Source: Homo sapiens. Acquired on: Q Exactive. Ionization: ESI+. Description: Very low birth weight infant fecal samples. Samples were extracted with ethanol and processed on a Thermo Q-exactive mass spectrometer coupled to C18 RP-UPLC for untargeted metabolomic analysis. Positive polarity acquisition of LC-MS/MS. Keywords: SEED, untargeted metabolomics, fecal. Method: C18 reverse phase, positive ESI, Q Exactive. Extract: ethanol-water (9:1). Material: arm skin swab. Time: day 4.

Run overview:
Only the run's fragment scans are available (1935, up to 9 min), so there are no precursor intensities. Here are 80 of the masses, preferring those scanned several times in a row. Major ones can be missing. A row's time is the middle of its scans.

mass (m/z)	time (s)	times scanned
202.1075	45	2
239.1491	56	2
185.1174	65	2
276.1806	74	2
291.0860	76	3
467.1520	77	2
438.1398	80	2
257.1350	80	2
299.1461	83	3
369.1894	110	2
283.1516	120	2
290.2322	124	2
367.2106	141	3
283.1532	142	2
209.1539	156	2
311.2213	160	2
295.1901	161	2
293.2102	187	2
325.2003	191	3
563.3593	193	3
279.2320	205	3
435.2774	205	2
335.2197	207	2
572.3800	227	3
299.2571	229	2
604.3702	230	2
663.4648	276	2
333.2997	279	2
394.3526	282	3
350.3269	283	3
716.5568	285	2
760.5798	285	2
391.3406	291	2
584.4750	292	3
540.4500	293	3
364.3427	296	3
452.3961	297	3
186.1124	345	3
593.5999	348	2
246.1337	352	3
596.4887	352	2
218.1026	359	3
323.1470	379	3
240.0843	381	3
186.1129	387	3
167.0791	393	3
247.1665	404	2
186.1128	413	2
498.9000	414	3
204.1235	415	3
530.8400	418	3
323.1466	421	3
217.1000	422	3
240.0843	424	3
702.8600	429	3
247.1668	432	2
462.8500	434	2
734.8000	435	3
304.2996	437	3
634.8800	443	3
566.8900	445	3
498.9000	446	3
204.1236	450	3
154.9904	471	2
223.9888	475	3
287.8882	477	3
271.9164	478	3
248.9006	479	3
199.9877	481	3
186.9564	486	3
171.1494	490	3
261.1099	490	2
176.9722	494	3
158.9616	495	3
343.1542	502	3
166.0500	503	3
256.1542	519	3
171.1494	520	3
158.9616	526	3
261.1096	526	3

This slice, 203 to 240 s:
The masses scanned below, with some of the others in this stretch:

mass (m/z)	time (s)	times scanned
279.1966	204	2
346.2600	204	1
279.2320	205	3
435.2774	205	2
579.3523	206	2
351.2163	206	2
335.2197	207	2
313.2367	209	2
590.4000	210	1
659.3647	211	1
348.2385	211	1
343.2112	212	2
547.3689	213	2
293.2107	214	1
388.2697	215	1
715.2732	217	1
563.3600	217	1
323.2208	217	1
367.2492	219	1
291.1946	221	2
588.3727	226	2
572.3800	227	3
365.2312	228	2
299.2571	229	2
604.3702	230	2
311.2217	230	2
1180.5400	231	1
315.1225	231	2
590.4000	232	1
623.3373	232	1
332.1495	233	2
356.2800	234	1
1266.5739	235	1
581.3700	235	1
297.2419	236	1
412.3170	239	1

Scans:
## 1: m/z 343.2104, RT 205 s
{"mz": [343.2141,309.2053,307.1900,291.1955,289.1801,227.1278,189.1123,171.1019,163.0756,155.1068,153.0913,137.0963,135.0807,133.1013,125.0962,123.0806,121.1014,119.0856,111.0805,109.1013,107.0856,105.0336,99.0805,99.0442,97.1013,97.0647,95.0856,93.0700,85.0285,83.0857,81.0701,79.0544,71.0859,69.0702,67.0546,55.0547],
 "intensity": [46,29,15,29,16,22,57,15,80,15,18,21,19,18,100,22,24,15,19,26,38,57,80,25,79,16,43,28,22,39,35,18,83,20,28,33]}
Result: Best ion formula, uncertain: C18H31O6+. This scan alone may not settle the call.
Peak assignments:
- m/z 343.2141 C18H31O6+ (precursor)
- m/z 307.1900 C18H27O4+ (loss of 2 H2O)
- m/z 289.1801 C18H25O3+ (loss of 3 H2O)
- m/z 227.1278 C12H19O4+ (loss of C6H12O2)
- m/z 189.1123 C9H17O4+ (loss of C9H14O2)
- m/z 171.1019 C9H15O3+ (loss of C9H16O3)
- m/z 163.0756 C10H11O2+
- m/z 155.1068 C9H15O2+ (loss of C9H16O4)
- m/z 153.0913 C9H13O2+ (loss of C9H18O4)
- m/z 137.0963 C9H13O+
- m/z 135.0807 C9H11O+
- m/z 133.1013 C10H13+
- m/z 119.0856 C9H11+
- m/z 111.0805 C7H11O+
- m/z 109.1013 C8H13+
- m/z 107.0856 C8H11+
- m/z 105.0336 C7H5O+
- m/z 99.0805 C6H11O+
- m/z 99.0442 C5H7O2+
- m/z 97.1013 C7H13+
- m/z 97.0647 C6H9O+
- m/z 95.0856 C7H11+
- m/z 93.0700 C7H9+
- m/z 85.0285 C4H5O2+
- m/z 83.0857 C6H11+
- m/z 81.0701 C6H9+
- m/z 79.0544 C6H7+
- m/z 71.0859 C5H11+
- m/z 69.0702 C5H9+
- m/z 67.0546 C5H7+
- m/z 55.0547 C4H7+

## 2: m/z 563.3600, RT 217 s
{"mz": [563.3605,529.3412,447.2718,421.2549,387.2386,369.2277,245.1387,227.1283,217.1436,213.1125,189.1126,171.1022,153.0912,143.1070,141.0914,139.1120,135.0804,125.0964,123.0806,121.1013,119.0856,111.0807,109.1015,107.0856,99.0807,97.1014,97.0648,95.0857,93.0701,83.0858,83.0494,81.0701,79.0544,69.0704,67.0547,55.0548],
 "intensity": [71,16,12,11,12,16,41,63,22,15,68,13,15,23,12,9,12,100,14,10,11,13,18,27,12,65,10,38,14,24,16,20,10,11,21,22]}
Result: Small ions: 171.1022 C9H15O3+, 119.0856 C9H11+, 109.1015 C8H13+, 107.0856 C8H11+, 97.1014 C7H13+, 95.0857 C7H11+, 93.0701 C7H9+, 83.0858 C6H11+, 81.0701 C6H9+, 79.0544 C6H7+, 69.0704 C5H9+, 67.0547 C5H7+, 55.0548 C4H7+. Candidate ion formulas, none certain: C32H51O8+, score 0.29. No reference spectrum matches.

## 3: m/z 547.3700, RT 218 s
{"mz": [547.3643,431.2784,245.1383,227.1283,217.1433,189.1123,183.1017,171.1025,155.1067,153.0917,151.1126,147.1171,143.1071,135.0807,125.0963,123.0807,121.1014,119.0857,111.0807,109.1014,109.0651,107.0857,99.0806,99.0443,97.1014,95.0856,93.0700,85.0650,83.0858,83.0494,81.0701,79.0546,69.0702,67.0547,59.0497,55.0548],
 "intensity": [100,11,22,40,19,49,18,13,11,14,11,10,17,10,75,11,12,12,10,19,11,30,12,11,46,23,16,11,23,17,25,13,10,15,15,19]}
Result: Small ions: 171.1025 C9H15O3+, 151.1126 C10H15O+, 147.1171 C11H15+, 143.1071 C8H15O2+, 119.0857 C9H11+, 109.1014 C8H13+, 107.0857 C8H11+, 97.1014 C7H13+, 95.0856 C7H11+, 93.0700 C7H9+, 83.0858 C6H11+, 81.0701 C6H9+, 79.0546 C6H7+, 69.0702 C5H9+, 67.0547 C5H7+, 59.0497 C3H7O+, 55.0548 C4H7+. Formula: undetermined. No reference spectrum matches.

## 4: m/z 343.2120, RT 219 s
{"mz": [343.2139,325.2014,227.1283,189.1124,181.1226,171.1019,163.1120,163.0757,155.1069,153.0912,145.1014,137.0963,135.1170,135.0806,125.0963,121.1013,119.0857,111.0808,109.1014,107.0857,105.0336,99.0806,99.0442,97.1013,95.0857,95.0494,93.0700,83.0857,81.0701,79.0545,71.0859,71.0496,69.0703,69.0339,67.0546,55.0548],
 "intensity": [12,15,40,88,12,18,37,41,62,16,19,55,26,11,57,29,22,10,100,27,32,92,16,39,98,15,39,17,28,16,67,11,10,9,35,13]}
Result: Likely formula C18H30O6 ([M+H]+, ion C18H31O6+).
Peak assignments:
- m/z 343.2139 C18H31O6+ (precursor)
- m/z 325.2014 C18H29O5+ (loss of H2O)
- m/z 227.1283 C12H19O4+ (loss of C6H12O2)
- m/z 189.1124 C9H17O4+ (loss of C9H14O2)
- m/z 181.1226 C11H17O2+ (loss of C7H14O4)
- m/z 171.1019 C9H15O3+ (loss of C9H16O3)
- m/z 163.1120 C11H15O+ (loss of C7H16O5)
- m/z 163.0757 C10H11O2+
- m/z 155.1069 C9H15O2+ (loss of C9H16O4)
- m/z 153.0912 C9H13O2+ (loss of C9H18O4)
- m/z 145.1014 C11H13+
- m/z 137.0963 C9H13O+
- m/z 135.1170 C10H15+
- m/z 135.0806 C9H11O+
- m/z 119.0857 C9H11+
- m/z 111.0808 C7H11O+
- m/z 109.1014 C8H13+
- m/z 107.0857 C8H11+
- m/z 105.0336 C7H5O+
- m/z 99.0806 C6H11O+
- m/z 99.0442 C5H7O2+
- m/z 97.1013 C7H13+
- m/z 95.0857 C7H11+
- m/z 95.0494 C6H7O+
- m/z 93.0700 C7H9+
- m/z 83.0857 C6H11+
- m/z 81.0701 C6H9+
- m/z 79.0545 C6H7+
- m/z 71.0859 C5H11+
- m/z 71.0496 C4H7O+
- m/z 69.0703 C5H9+
- m/z 69.0339 C4H5O+
- m/z 67.0546 C5H7+
- m/z 55.0548 C4H7+

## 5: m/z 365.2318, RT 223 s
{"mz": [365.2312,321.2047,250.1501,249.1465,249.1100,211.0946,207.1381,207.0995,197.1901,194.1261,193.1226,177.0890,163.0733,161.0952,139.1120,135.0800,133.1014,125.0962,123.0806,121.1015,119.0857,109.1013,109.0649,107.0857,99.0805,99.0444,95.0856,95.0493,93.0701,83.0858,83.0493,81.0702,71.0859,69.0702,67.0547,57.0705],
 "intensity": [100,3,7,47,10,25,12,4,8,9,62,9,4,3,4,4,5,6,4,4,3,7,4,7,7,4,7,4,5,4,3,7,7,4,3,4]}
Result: Ion formula C21H33O5+; adduct and structure open. This scan alone may not settle the call.
Peak assignments:
- m/z 365.2312 C21H33O5+ (precursor)
- m/z 321.2047 C19H29O4+ (loss of C2H4O)
- m/z 207.1381 C13H19O2+ (loss of C8H14O3)
- m/z 197.1901 C13H25O+ (loss of C8H8O4)
- m/z 193.1226 C12H17O2+ (loss of C9H16O3)
- m/z 161.0952 C11H13O+
- m/z 139.1120 C9H15O+
- m/z 135.0800 C9H11O+
- m/z 133.1014 C10H13+
- m/z 119.0857 C9H11+
- m/z 109.1013 C8H13+
- m/z 109.0649 C7H9O+
- m/z 107.0857 C8H11+
- m/z 99.0805 C6H11O+
- m/z 99.0444 C5H7O2+
- m/z 95.0856 C7H11+
- m/z 95.0493 C6H7O+
- m/z 93.0701 C7H9+
- m/z 83.0858 C6H11+
- m/z 83.0493 C5H7O+
- m/z 81.0702 C6H9+
- m/z 71.0859 C5H11+
- m/z 69.0702 C5H9+
- m/z 67.0547 C5H7+
- m/z 57.0705 C4H9+

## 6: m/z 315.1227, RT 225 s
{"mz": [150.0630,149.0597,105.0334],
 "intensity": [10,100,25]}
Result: Likely Diethylene glycol dibenzoate, O=C(OCCOCCOC(=O)c1ccccc1)c1ccccc1 (C18H18O5, [M+H]+).
Peak assignments:
- m/z 149.0597 C9H9O2+ (loss of C9H10O3)
- m/z 105.0334 C7H5O+ benzoyl
Structure candidates for C18H18O5 [M+H]+, most likely first:
- 0.84 Diethylene glycol dibenzoate, O=C(OCCOCCOC(=O)c1ccccc1)c1ccccc1
- 0.16 other

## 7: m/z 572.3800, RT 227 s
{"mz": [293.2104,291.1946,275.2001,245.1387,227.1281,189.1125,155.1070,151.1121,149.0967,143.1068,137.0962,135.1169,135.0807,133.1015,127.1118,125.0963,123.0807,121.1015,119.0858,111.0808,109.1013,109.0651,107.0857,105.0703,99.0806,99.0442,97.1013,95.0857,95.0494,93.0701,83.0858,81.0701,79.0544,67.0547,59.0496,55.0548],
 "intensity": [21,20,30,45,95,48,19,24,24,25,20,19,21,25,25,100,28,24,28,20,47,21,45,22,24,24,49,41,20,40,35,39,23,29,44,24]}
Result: Likely formula C30H50O9 ([M+NH4]+, ion C30H54NO9+). This scan alone may not settle the call.
Peak assignments:
- m/z 293.2104 C18H29O3+
- m/z 291.1946 C18H27O3+
- m/z 275.2001 C18H27O2+
- m/z 245.1387 C12H21O5+
- m/z 227.1281 C12H19O4+
- m/z 189.1125 C9H17O4+
- m/z 155.1070 C9H15O2+
- m/z 151.1121 C10H15O+
- m/z 149.0967 C10H13O+
- m/z 143.1068 C8H15O2+
- m/z 137.0962 C9H13O+
- m/z 135.1169 C10H15+
- m/z 135.0807 C9H11O+
- m/z 133.1015 C10H13+
- m/z 127.1118 C8H15O+
- m/z 119.0858 C9H11+
- m/z 111.0808 C7H11O+
- m/z 109.1013 C8H13+
- m/z 109.0651 C7H9O+
- m/z 107.0857 C8H11+
- m/z 105.0703 C8H9+
- m/z 99.0806 C6H11O+
- m/z 99.0442 C5H7O2+
- m/z 97.1013 C7H13+
- m/z 95.0857 C7H11+
- m/z 95.0494 C6H7O+
- m/z 93.0701 C7H9+
- m/z 83.0858 C6H11+
- m/z 81.0701 C6H9+
- m/z 79.0544 C6H7+
- m/z 67.0547 C5H7+
- m/z 59.0496 C3H7O+
- m/z 55.0548 C4H7+

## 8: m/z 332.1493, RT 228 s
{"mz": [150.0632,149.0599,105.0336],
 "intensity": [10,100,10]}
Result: Tentatively Diethylene glycol dibenzoate, O=C(OCCOCCOC(=O)c1ccccc1)c1ccccc1 (C18H18O5, [M+NH4]+). Class: Benzene and substituted derivatives.
Peak assignments:
- m/z 149.0599 C9H9O2+ (loss of C9H13NO3)
- m/z 105.0336 C7H5O+
Structure candidates for C18H18O5 [M+NH4]+, most likely first:
- 0.70 Diethylene glycol dibenzoate, O=C(OCCOCCOC(=O)c1ccccc1)c1ccccc1
- 0.30 other

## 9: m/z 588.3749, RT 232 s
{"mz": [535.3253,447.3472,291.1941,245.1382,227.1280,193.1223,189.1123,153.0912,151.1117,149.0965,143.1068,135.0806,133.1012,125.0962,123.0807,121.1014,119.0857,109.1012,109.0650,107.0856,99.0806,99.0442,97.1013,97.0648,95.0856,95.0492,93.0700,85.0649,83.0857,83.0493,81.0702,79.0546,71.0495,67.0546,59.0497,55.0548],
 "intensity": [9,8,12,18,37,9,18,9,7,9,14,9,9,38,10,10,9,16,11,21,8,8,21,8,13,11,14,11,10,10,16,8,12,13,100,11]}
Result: Likely formula C30H50O10 ([M+NH4]+, ion C30H54NO10+). This scan alone may not settle the call.
Peak assignments:
- m/z 535.3253 C30H47O8+ (loss of 2 H2O + NH3)
- m/z 447.3472 C28H47O4+ (loss of C2H7NO6)
- m/z 291.1941 C18H27O3+
- m/z 245.1382 C12H21O5+
- m/z 227.1280 C12H19O4+
- m/z 193.1223 C12H17O2+
- m/z 189.1123 C9H17O4+
- m/z 153.0912 C9H13O2+
- m/z 151.1117 C10H15O+
- m/z 149.0965 C10H13O+
- m/z 143.1068 C8H15O2+
- m/z 135.0806 C9H11O+
- m/z 133.1012 C10H13+
- m/z 119.0857 C9H11+
- m/z 109.1012 C8H13+
- m/z 109.0650 C7H9O+
- m/z 107.0856 C8H11+
- m/z 99.0806 C6H11O+
- m/z 99.0442 C5H7O2+
- m/z 97.1013 C7H13+
- m/z 97.0648 C6H9O+
- m/z 95.0856 C7H11+
- m/z 95.0492 C6H7O+
- m/z 93.0700 C7H9+
- m/z 85.0649 C5H9O+
- m/z 83.0857 C6H11+
- m/z 83.0493 C5H7O+
- m/z 81.0702 C6H9+
- m/z 79.0546 C6H7+
- m/z 71.0495 C4H7O+
- m/z 67.0546 C5H7+
- m/z 59.0497 C3H7O+
- m/z 55.0548 C4H7+

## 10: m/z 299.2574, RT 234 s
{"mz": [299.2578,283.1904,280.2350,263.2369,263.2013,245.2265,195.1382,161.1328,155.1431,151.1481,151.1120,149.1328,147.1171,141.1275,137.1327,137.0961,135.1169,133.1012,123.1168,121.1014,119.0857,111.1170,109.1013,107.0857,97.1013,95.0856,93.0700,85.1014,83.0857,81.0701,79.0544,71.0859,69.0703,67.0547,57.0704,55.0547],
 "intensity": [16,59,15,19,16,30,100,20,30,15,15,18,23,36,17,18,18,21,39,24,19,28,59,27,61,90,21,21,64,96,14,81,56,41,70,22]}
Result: Likely formula C18H34O3 ([M+H]+, ion C18H35O3+). Class: Fatty Acyls.
Peak assignments:
- m/z 299.2578 C18H35O3+ (precursor)
- m/z 263.2369 C18H31O+ (loss of 2 H2O)
- m/z 245.2265 C18H29+ (loss of 3 H2O)
- m/z 161.1328 C12H17+
- m/z 155.1431 C10H19O+ (loss of C8H16O2)
- m/z 151.1481 C11H19+ (loss of C7H16O3)
- m/z 151.1120 C10H15O+
- m/z 149.1328 C11H17+
- m/z 147.1171 C11H15+
- m/z 141.1275 C9H17O+ (loss of C9H18O2)
- m/z 137.1327 C10H17+ (loss of C8H18O3)
- m/z 137.0961 C9H13O+
- m/z 135.1169 C10H15+
- m/z 133.1012 C10H13+
- m/z 123.1168 C9H15+ (loss of C9H20O3)
- m/z 119.0857 C9H11+
- m/z 111.1170 C8H15+ (loss of C10H20O3)
- m/z 109.1013 C8H13+ (loss of C10H22O3)
- m/z 107.0857 C8H11+
- m/z 97.1013 C7H13+
- m/z 95.0856 C7H11+
- m/z 93.0700 C7H9+
- m/z 85.1014 C6H13+
- m/z 83.0857 C6H11+
- m/z 81.0701 C6H9+
- m/z 79.0544 C6H7+
- m/z 71.0859 C5H11+
- m/z 69.0703 C5H9+
- m/z 67.0547 C5H7+
- m/z 57.0704 C4H9+
- m/z 55.0547 C4H7+
Structure candidates for C18H34O3 [M+H]+, most likely first:
- 0.46 9-Oxooctadecanoic acid, CCCCCCCCCC(=O)CCCCCCCC(=O)O
- 0.05 10-Oxooctadecanoic acid, CCCCCCCCC(=O)CCCCCCCCC(=O)O
- 0.04 FA 18:1+1O, CCCCCCCCC1OC1CCCCCCCC(=O)O
- 0.45 other

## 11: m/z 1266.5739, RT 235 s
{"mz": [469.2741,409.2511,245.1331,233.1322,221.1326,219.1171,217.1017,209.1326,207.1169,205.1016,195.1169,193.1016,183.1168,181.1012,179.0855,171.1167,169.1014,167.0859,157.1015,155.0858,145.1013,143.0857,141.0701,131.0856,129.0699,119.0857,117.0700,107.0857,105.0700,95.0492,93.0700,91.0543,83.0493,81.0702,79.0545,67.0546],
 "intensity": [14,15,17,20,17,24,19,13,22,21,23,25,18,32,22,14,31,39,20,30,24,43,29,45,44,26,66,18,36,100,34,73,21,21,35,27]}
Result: Small ions: 171.1167 C13H15+, 169.1014 C13H13+, 157.1015 C12H13+, 155.0858 C12H11+, 145.1013 C11H13+, 143.0857 C11H11+, 141.0701 C11H9+, 131.0856 C10H11+, 129.0699 C10H9+, 119.0857 C9H11+, 117.0700 C9H9+, 107.0857 C8H11+, 105.0700 C8H9+, 93.0700 C7H9+, 91.0543 C7H7+, 81.0702 C6H9+, 79.0545 C6H7+, 67.0546 C5H7+. Formula: undetermined. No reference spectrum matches.

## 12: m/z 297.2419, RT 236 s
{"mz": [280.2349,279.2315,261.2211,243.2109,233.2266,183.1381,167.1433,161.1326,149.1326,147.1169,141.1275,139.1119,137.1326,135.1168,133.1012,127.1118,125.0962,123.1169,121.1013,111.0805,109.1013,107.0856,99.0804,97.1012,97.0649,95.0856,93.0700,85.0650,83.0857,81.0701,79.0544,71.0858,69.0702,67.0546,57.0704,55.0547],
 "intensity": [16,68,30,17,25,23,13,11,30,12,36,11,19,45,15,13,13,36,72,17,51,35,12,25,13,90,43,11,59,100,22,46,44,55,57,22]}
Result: Tentatively the lipid FA 18:1;O2 (C18H34O4, [M+H-H2O]+).
Peak assignments:
- m/z 279.2315 C18H31O2+ (loss of H2O)
- m/z 261.2211 C18H29O+ (loss of 2 H2O)
- m/z 243.2109 C18H27+ (loss of 3 H2O)
- m/z 233.2266 C17H29+ (loss of CH2O2 + H2O)
- m/z 183.1381 C11H19O2+ (loss of C7H14O)
- m/z 167.1433 C11H19O+ (loss of C7H14O2)
- m/z 161.1326 C12H17+
- m/z 149.1326 C11H17+ (loss of C7H16O3)
- m/z 147.1169 C11H15+
- m/z 141.1275 C9H17O+ (loss of C9H16O2)
- m/z 139.1119 C9H15O+ (loss of C9H18O2)
- m/z 137.1326 C10H17+ (loss of C8H16O3)
- m/z 135.1168 C10H15+ (loss of C8H18O3)
- m/z 133.1012 C10H13+
- m/z 127.1118 C8H15O+ (loss of C10H18O2)
- m/z 123.1169 C9H15+ (loss of C9H18O3)
- m/z 111.0805 C7H11O+ (loss of C11H22O2)
- m/z 109.1013 C8H13+ (loss of C10H20O3)
- m/z 107.0856 C8H11+ (loss of C10H22O3)
- m/z 99.0804 C6H11O+ (loss of C12H22O2)
- m/z 97.1012 C7H13+
- m/z 97.0649 C6H9O+
- m/z 95.0856 C7H11+
- m/z 93.0700 C7H9+
- m/z 85.0650 C5H9O+
- m/z 83.0857 C6H11+
- m/z 81.0701 C6H9+
- m/z 79.0544 C6H7+
- m/z 71.0858 C5H11+
- m/z 69.0702 C5H9+
- m/z 67.0546 C5H7+
- m/z 57.0704 C4H9+
- m/z 55.0547 C4H7+

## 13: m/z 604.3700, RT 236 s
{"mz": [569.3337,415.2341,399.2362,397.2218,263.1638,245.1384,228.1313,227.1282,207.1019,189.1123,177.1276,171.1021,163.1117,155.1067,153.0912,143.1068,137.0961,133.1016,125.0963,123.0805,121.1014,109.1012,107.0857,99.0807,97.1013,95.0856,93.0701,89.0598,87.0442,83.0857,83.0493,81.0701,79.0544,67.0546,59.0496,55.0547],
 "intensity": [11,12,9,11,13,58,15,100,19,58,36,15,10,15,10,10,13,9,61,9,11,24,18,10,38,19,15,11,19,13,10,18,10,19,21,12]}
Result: Best ion formula, uncertain: C30H54NO11+.
Peak assignments:
- m/z 569.3337 C30H49O10+ (loss of H2O + NH3)
- m/z 415.2341 C21H35O8+ (loss of C9H19NO3)
- m/z 399.2362 C21H35O7+
- m/z 397.2218 C21H33O7+
- m/z 263.1638 C16H23O3+
- m/z 245.1384 C12H21O5+
- m/z 227.1282 C12H19O4+
- m/z 207.1019 C12H15O3+
- m/z 189.1123 C9H17O4+
- m/z 177.1276 C12H17O+
- m/z 171.1021 C9H15O3+
- m/z 163.1117 C11H15O+
- m/z 155.1067 C9H15O2+
- m/z 153.0912 C9H13O2+
- m/z 143.1068 C8H15O2+
- m/z 137.0961 C9H13O+
- m/z 133.1016 C10H13+
- m/z 109.1012 C8H13+
- m/z 107.0857 C8H11+
- m/z 99.0807 C6H11O+
- m/z 97.1013 C7H13+
- m/z 95.0856 C7H11+
- m/z 93.0701 C7H9+
- m/z 89.0598 C4H9O2+
- m/z 87.0442 C4H7O2+
- m/z 83.0857 C6H11+
- m/z 83.0493 C5H7O+
- m/z 81.0701 C6H9+
- m/z 79.0544 C6H7+
- m/z 67.0546 C5H7+
- m/z 59.0496 C3H7O+
- m/z 55.0547 C4H7+

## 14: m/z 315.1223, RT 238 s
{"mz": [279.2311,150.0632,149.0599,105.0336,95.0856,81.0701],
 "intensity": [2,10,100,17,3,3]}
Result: Likely Diethylene glycol dibenzoate, O=C(OCCOCCOC(=O)c1ccccc1)c1ccccc1 (C18H18O5, [M+H]+).
Peak assignments:
- m/z 149.0599 C9H9O2+ (loss of C9H10O3)
- m/z 105.0336 C7H5O+ benzoyl
Structure candidates for C18H18O5 [M+H]+, most likely first:
- 0.84 Diethylene glycol dibenzoate, O=C(OCCOCCOC(=O)c1ccccc1)c1ccccc1
- 0.16 other

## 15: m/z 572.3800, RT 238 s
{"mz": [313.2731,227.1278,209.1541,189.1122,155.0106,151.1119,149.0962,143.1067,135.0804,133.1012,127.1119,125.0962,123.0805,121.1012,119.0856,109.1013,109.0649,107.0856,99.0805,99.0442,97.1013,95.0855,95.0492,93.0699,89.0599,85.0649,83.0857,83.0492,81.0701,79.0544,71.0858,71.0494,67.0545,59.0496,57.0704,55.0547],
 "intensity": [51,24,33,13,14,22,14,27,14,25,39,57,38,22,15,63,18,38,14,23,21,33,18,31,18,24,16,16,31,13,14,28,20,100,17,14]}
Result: Best ion formula, uncertain: C30H54NO9+. This scan alone may not settle the call.
Peak assignments:
- m/z 313.2731 C19H37O3+
- m/z 227.1278 C12H19O4+
- m/z 209.1541 C13H21O2+
- m/z 189.1122 C9H17O4+
- m/z 151.1119 C10H15O+
- m/z 149.0962 C10H13O+
- m/z 143.1067 C8H15O2+
- m/z 135.0804 C9H11O+
- m/z 133.1012 C10H13+
- m/z 127.1119 C8H15O+
- m/z 119.0856 C9H11+
- m/z 109.1013 C8H13+
- m/z 109.0649 C7H9O+
- m/z 107.0856 C8H11+
- m/z 99.0805 C6H11O+
- m/z 99.0442 C5H7O2+
- m/z 97.1013 C7H13+
- m/z 95.0855 C7H11+
- m/z 95.0492 C6H7O+
- m/z 93.0699 C7H9+
- m/z 89.0599 C4H9O2+
- m/z 85.0649 C5H9O+
- m/z 83.0857 C6H11+
- m/z 83.0492 C5H7O+
- m/z 81.0701 C6H9+
- m/z 79.0544 C6H7+
- m/z 71.0858 C5H11+
- m/z 71.0494 C4H7O+
- m/z 67.0545 C5H7+
- m/z 59.0496 C3H7O+
- m/z 57.0704 C4H9+
- m/z 55.0547 C4H7+

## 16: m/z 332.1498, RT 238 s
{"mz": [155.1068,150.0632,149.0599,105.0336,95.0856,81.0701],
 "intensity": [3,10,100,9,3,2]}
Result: Tentatively Diethylene glycol dibenzoate, O=C(OCCOCCOC(=O)c1ccccc1)c1ccccc1 (C18H18O5, [M+NH4]+). Class: Benzene and substituted derivatives.
Peak assignments:
- m/z 149.0599 C9H9O2+ (loss of C9H13NO3)
- m/z 105.0336 C7H5O+
Structure candidates for C18H18O5 [M+NH4]+, most likely first:
- 0.69 Diethylene glycol dibenzoate, O=C(OCCOCCOC(=O)c1ccccc1)c1ccccc1
- 0.31 other

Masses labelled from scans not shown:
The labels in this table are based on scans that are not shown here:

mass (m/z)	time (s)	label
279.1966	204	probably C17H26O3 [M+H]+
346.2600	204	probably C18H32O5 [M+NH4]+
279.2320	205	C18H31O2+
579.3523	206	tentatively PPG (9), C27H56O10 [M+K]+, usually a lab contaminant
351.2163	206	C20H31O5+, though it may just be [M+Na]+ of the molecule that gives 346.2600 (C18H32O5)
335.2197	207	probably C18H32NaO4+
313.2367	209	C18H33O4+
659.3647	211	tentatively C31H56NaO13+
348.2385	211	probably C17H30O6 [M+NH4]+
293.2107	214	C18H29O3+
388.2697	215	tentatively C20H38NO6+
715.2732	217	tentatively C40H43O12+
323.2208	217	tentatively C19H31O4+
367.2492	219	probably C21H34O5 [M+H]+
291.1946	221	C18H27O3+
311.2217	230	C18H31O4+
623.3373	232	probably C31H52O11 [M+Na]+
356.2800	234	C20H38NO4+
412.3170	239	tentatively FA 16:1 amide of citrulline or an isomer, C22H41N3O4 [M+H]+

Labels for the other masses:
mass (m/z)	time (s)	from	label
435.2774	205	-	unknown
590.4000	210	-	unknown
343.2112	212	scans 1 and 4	probably C18H30O6 [M+H]+
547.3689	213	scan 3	unknown
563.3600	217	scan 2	unknown
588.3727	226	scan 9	probably C30H50O10 [M+NH4]+
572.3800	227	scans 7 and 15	probably C30H50O9 [M+NH4]+
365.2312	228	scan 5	probably C21H33O5+
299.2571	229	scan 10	probably C18H34O3 [M+H]+
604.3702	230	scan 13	tentatively C30H54NO11+
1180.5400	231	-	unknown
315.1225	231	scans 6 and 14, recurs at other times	likely Diethylene glycol dibenzoate, C18H18O5 [M+H]+, usually a lab contaminant (perhaps background, or a peak's tail)
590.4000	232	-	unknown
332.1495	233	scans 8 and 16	tentatively Diethylene glycol dibenzoate, C18H18O5 [M+NH4]+, usually a lab contaminant
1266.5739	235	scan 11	unknown
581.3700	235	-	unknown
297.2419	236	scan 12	tentatively FA 18:1;O2, C18H34O4 [M+H-H2O]+